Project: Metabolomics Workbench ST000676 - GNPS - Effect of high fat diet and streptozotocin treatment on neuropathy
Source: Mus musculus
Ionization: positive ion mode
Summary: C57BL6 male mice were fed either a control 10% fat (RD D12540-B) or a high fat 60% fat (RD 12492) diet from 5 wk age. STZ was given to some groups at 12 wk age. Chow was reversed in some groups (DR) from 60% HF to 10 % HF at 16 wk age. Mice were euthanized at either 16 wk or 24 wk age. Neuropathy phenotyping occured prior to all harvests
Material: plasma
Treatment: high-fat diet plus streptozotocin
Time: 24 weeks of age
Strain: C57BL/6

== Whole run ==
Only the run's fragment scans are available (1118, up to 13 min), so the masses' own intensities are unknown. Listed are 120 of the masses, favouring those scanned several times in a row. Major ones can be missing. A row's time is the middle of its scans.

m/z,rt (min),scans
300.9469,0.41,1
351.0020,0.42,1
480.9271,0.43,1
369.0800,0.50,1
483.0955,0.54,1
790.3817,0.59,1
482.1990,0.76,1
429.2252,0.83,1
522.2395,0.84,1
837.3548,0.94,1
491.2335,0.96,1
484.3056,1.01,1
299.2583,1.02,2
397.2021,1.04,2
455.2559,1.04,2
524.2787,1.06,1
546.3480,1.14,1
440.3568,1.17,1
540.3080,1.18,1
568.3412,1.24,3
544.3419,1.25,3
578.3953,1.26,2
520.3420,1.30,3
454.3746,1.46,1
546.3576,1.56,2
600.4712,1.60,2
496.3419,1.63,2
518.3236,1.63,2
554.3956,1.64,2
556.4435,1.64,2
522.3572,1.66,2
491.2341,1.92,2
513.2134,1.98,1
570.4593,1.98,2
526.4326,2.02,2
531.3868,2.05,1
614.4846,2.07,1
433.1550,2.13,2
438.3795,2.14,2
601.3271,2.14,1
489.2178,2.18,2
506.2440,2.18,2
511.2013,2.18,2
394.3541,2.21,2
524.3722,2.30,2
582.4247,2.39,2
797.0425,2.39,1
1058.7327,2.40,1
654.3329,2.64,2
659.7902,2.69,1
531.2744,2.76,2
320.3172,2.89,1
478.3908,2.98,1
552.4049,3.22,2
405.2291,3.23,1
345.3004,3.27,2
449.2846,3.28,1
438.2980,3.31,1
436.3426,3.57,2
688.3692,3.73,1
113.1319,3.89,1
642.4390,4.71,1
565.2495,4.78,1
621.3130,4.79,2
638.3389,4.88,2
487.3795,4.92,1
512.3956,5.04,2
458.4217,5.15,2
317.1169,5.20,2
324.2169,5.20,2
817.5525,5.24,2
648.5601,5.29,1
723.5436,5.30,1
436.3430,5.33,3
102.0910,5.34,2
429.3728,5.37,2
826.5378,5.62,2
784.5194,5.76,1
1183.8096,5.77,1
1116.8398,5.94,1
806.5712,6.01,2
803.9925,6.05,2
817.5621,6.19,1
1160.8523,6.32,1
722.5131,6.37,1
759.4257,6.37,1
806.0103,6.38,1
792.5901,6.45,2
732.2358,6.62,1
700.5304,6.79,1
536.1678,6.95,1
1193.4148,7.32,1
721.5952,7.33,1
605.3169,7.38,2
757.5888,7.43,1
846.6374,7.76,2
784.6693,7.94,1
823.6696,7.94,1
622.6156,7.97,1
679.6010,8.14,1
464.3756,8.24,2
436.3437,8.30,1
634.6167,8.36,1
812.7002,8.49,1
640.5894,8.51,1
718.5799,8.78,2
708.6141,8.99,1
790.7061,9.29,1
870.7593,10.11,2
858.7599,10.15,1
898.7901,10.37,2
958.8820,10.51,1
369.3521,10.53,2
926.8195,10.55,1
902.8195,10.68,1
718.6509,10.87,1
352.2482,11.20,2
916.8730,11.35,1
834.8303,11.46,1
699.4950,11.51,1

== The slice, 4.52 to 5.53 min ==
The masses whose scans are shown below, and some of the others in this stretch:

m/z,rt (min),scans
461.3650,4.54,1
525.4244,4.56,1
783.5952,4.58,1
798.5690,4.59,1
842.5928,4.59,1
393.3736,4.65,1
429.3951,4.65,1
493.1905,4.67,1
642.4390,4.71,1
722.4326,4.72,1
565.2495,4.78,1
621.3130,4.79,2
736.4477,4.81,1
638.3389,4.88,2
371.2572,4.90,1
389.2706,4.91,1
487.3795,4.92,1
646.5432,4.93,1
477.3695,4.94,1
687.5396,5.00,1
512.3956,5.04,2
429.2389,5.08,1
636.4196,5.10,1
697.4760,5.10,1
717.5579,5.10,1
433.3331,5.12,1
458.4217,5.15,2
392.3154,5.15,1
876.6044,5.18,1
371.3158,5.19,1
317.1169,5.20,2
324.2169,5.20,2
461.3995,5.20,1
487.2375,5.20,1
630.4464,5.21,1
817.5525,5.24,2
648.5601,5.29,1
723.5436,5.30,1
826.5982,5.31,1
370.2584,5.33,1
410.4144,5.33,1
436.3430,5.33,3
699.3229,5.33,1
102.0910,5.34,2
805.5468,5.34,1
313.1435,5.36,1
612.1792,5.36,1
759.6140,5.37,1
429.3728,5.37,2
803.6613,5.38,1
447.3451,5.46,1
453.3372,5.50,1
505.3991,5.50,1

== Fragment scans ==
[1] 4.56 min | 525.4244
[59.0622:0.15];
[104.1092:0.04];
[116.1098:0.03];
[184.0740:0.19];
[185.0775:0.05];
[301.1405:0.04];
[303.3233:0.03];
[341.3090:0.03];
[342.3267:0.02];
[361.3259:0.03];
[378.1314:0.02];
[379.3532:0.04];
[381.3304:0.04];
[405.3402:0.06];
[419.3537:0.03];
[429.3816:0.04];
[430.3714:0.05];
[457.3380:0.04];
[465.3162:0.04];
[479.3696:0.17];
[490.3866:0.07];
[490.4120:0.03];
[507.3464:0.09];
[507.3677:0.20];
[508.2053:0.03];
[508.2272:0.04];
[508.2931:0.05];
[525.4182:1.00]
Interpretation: Neutral losses: H2O + NH3 to 490.3866. Formula: undetermined. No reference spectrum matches.

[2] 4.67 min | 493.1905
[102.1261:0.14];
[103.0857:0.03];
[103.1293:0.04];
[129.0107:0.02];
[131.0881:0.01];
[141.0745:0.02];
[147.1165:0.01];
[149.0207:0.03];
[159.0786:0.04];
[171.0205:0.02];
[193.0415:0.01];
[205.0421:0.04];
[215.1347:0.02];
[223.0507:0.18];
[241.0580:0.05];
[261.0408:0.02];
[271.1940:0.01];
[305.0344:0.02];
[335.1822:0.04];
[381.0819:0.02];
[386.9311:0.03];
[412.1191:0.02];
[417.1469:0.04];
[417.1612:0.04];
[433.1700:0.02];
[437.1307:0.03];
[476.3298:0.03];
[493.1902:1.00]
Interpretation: Fragments with one fitting formula: 147.1165 C11H15+, 103.0857 C4H11N2O+. Formula: undetermined. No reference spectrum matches.

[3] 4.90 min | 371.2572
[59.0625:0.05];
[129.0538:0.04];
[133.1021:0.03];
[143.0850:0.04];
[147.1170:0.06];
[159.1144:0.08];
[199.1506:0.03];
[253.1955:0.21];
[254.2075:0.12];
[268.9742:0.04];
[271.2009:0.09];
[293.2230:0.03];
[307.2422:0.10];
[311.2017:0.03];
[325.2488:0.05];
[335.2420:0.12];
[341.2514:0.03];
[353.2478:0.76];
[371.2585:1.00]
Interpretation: Tentative composition C24H35O3+.
Fragment ions: 129.0538: C6H9O3+; 133.1021: C10H13+; 143.0850: C11H11+; 147.1170: C11H15+; 253.1955: C19H25+; 307.2422: C23H31+; 311.2017: C21H27O2+; 353.2478: C24H33O2+; 371.2585: C24H35O3+ precursor

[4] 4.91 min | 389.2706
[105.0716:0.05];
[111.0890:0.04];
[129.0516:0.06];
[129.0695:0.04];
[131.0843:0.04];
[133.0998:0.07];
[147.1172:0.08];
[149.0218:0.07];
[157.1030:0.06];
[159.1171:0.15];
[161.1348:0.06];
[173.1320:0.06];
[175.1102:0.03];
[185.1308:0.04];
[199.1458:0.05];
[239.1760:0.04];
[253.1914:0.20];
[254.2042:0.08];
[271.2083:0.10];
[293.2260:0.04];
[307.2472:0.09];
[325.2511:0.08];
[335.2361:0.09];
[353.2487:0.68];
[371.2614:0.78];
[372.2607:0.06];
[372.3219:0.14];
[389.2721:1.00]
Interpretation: Neutral losses: 2 H2O to 353.2487, 3 H2O to 335.2361. Fragments with one fitting formula: 173.1320 C13H17+, 159.1171 C12H15+, 147.1172 C11H15+. Formula: undetermined. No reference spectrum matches.

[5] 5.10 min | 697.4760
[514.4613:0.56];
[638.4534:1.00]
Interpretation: Tentative composition C37H71NaO8P+. Another ion of the same compound would help confirm this.

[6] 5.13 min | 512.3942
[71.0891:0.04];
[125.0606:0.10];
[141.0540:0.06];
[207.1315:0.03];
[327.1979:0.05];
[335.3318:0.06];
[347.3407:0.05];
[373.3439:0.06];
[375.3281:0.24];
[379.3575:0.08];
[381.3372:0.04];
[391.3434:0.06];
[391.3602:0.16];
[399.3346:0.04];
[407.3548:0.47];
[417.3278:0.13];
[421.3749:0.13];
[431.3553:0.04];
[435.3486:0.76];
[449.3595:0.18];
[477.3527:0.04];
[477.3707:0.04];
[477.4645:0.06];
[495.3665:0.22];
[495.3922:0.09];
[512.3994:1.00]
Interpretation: Neutral losses: NH3 to 495.3665. Fragments with one fitting formula: 125.0606 C7H9O2+. Formula: undetermined. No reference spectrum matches.

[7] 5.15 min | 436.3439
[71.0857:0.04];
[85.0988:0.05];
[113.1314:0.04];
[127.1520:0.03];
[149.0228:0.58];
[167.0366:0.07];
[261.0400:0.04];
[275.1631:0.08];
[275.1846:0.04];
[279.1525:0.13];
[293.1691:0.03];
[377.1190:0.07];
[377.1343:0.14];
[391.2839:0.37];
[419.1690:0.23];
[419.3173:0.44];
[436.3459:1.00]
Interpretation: Neutral losses: NH3 to 419.3173, C2H7N to 391.2839. Fragments with one fitting formula: 113.1314 C8H17+, 71.0857 C5H11+. Formula: undetermined. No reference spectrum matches.

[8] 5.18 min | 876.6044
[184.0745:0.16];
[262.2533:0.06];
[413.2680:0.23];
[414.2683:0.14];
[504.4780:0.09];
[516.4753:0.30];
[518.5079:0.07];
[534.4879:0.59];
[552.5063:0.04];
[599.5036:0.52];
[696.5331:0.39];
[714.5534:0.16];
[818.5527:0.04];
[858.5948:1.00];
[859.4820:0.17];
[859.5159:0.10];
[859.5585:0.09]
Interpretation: A weak lead: Hex2Cer 34:2;O3, C46H85NO14, [M+H]+.
Fragment ions: 262.2533: C18H32N+; 413.2680: C26H37O4+; 414.2683: C18H40NO9+; 504.4780: C33H62NO2+; 516.4753: C34H62NO2+; 534.4879: C34H64NO3+; 696.5331: C44H72O6+•; 714.5534: C40H76NO9+; 858.5948: C46H84NO13+

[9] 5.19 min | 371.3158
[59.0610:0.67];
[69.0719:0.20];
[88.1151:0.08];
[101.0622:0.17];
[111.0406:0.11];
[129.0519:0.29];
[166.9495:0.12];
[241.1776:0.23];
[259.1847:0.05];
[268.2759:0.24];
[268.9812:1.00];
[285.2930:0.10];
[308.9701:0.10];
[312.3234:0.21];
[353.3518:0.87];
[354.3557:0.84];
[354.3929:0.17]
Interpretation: The ion is C22H43O4+. A better scan would help confirm this.

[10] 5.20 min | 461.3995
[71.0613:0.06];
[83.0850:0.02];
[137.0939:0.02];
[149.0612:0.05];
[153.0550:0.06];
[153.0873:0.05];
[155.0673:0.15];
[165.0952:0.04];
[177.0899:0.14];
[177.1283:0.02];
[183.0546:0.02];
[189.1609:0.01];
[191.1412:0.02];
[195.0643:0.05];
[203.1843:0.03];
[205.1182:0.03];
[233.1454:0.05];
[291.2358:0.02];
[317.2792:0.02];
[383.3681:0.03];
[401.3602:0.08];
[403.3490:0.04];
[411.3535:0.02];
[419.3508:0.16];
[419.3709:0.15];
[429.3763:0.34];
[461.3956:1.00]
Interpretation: The ion is C30H53O3+. A better scan would help confirm this.

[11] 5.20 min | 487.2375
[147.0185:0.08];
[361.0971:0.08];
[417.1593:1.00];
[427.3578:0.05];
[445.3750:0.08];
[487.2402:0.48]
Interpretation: C24H41O6P2+; most likely C24H40O6P2 as [M+H]+. No structure assigned.
Structure candidates for C24H40O6P2 [M+H]+, most likely first: CC(C)(C)COP1OCC2(CO1)COP(Oc1ccc(C(C)(C)C)cc1C(C)(C)C)OC2 (in silico) (0.20); none of these (0.80)
Fragment ions: 361.0971: C15H23O6P2+; 417.1593: C19H31O6P2+; 487.2402: C24H41O6P2+ precursor

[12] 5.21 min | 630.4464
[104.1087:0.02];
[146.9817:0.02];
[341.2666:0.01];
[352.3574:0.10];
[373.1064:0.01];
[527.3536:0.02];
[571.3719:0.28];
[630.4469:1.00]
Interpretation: A weak lead: LPC 24:0, C32H66NO7P, [M+Na]+. Another ion of the same compound would help confirm this.
Fragment ions: 146.9817: C2H5NaO4P+; 352.3574: C23H46NO+; 571.3719: C29H57NaO7P+; 630.4469: C32H66NNaO7P+ precursor

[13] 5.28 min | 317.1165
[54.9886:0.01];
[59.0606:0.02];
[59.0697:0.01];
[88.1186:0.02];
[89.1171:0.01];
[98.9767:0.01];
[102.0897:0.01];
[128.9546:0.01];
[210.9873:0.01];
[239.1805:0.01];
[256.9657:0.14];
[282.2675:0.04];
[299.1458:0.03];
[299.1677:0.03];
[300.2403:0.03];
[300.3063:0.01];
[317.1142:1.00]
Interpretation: Tentative composition C16H22KO4+. Another ion of the same compound would help confirm this.

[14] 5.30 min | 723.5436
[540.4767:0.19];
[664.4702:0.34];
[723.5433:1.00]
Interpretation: A weak lead: SM 34:2;O2, C39H77N2O6P, [M+Na]+.
Fragment ions: 664.4702: C36H68NNaO6P+; 723.5433: C39H77N2NaO6P+ precursor

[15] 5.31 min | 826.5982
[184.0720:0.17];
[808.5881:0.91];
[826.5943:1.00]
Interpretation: Probably PC 38:4;O, C46H84NO9P, as [M+H]+.
Fragment ions: 808.5881: C46H83NO8P+; 826.5943: C46H85NO9P+ precursor

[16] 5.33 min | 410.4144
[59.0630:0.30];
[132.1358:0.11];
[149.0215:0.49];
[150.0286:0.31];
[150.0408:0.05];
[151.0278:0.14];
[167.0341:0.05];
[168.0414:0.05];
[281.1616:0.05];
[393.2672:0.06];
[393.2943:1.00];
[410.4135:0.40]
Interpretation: Tentative composition C25H52N3O+. A better scan would help confirm this. Some main peaks are unassigned, so the spectrum may be mixed.

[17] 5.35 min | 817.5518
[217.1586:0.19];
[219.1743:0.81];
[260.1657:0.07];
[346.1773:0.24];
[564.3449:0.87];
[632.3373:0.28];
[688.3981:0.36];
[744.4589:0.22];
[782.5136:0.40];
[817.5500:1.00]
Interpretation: C48H73N4O7+; most likely C48H69N3O7 as [M+NH4]+. No structure assigned. Likely class: Benzene and substituted derivatives.
Structure candidates for C48H69N3O7 [M+NH4]+, most likely first: CC(C)(C)c1cc(Cn2c(=O)n(Cc3cc(C(C)(C)C)c(O)c(C(C)(C)C)c3)c(=O)n(C(O)c3cc(C(C)(C)C)c(O)c(C(C)(C)C)c3)c2=O)cc(C(C)(C)C)c1O (in silico) (0.12); CC(C)(C)c1cc(Cn2c(=O)n(Cc3cc(C(C)(C)C)c(O)c(C(C)(C)C)c3)c(=O)n(Cc3cc(C(C)(C)C)c(O)c(C(C)(C)CO)c3)c2=O)cc(C(C)(C)C)c1O (in silico) (0.04); none of these (0.84)
Fragment ions: 217.1586: C15H21O+; 219.1743: C15H23O+; 260.1657: C16H22NO2+; 564.3449: C33H46N3O5+; 688.3981: C40H54N3O7+; 744.4589: C44H62N3O7+; 782.5136: C48H68N3O6+; 817.5500: C48H73N4O7+ precursor

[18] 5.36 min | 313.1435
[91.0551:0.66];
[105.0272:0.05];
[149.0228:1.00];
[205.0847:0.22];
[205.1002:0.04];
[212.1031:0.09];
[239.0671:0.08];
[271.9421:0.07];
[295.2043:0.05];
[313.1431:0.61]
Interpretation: Likely Benzyl butyl phthalate, CCCCOC(=O)c1ccccc1C(=O)OCc1ccccc1 or a close isomer (C19H20O4, [M+H]+). Likely class: Benzene and substituted derivatives.
Fragment ions: 91.0551: C7H7+; 149.0228: C8H5O3+; 205.0847: C12H13O3+; 205.1002: C16H13+; 313.1431: C19H21O4+ precursor

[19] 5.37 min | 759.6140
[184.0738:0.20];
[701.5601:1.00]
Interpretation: Tentative composition C44H85N2NaO4P+. A better scan would help confirm this.
Fragment ions: 701.5601: C42H79NaO4P+

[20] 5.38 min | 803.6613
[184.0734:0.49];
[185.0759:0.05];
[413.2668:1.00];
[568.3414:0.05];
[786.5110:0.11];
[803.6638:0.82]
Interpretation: A weak lead: SM 40:1;O3, C45H91N2O7P, [M+H]+.
Fragment ions: 184.0734: C5H15NO4P+; 803.6638: C45H92N2O7P+ precursor

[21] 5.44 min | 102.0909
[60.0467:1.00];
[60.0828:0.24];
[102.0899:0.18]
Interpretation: Tentative composition C5H12NO+. Some main peaks are unassigned, so the spectrum may be mixed.

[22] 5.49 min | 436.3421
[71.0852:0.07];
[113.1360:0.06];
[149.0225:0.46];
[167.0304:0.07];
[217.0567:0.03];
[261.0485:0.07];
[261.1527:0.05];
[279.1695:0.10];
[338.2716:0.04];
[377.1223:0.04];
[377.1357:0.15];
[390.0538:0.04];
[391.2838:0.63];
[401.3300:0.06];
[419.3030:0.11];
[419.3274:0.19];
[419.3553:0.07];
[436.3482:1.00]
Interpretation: Neutral losses: C2H7N to 391.2838. Fragments with one fitting formula: 71.0852 C5H11+. Formula: undetermined. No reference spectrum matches.

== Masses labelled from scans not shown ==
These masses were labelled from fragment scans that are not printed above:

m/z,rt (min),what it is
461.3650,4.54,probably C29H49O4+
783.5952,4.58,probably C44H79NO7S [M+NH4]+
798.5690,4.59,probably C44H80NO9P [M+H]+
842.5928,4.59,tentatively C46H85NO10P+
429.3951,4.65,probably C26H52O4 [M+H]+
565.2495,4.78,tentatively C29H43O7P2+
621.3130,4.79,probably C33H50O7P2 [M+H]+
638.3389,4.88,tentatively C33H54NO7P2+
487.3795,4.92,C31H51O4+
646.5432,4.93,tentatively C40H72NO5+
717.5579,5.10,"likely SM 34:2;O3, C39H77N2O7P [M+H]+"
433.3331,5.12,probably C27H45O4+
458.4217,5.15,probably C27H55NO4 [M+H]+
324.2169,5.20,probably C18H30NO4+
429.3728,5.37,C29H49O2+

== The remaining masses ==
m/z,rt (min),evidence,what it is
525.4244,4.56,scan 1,unassigned
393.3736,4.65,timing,probably [M+H-2H2O]+ of the molecule that gives 429.3951 (C26H52O4)
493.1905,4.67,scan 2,unassigned
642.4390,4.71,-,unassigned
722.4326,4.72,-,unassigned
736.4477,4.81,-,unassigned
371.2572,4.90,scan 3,tentatively C24H35O3+
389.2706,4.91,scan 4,unassigned
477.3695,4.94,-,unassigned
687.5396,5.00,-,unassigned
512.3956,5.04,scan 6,unassigned
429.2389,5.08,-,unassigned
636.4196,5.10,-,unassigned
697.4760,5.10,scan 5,tentatively C37H71NaO8P+
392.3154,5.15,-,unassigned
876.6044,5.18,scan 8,"tentatively Hex2Cer 34:2;O3, C46H85NO14 [M+H]+"
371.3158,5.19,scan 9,probably C22H43O4+
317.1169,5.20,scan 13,tentatively C16H22KO4+
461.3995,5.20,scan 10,probably C30H53O3+
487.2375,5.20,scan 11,probably C24H40O6P2 [M+H]+
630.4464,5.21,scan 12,"tentatively LPC 24:0, C32H66NO7P [M+Na]+"
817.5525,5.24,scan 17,probably C48H69N3O7 [M+NH4]+
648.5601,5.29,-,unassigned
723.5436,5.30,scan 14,"tentatively SM 34:2;O2, C39H77N2O6P [M+Na]+"
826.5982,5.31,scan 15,"likely PC 38:4;O, C46H84NO9P [M+H]+"
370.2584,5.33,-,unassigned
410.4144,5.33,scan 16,tentatively C25H52N3O+ (the spectrum may be mixed)
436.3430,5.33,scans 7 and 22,unassigned
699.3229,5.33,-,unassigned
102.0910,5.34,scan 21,tentatively C5H12NO+ (the spectrum may be mixed)
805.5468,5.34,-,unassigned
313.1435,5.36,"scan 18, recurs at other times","likely Benzyl butyl phthalate or an isomer, C19H20O4 [M+H]+, usually a lab contaminant (perhaps background, or a peak's tail)"
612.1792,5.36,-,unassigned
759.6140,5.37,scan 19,tentatively C44H85N2NaO4P+
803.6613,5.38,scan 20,"tentatively SM 40:1;O3, C45H91N2O7P [M+H]+"
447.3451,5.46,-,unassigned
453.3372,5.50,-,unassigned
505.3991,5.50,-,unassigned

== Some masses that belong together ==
- At 4.65 min, 2 masses probably come from one molecule, C26H52O4: 429.3951 [M+H]+ and 393.3736 [M+H-2H2O]+.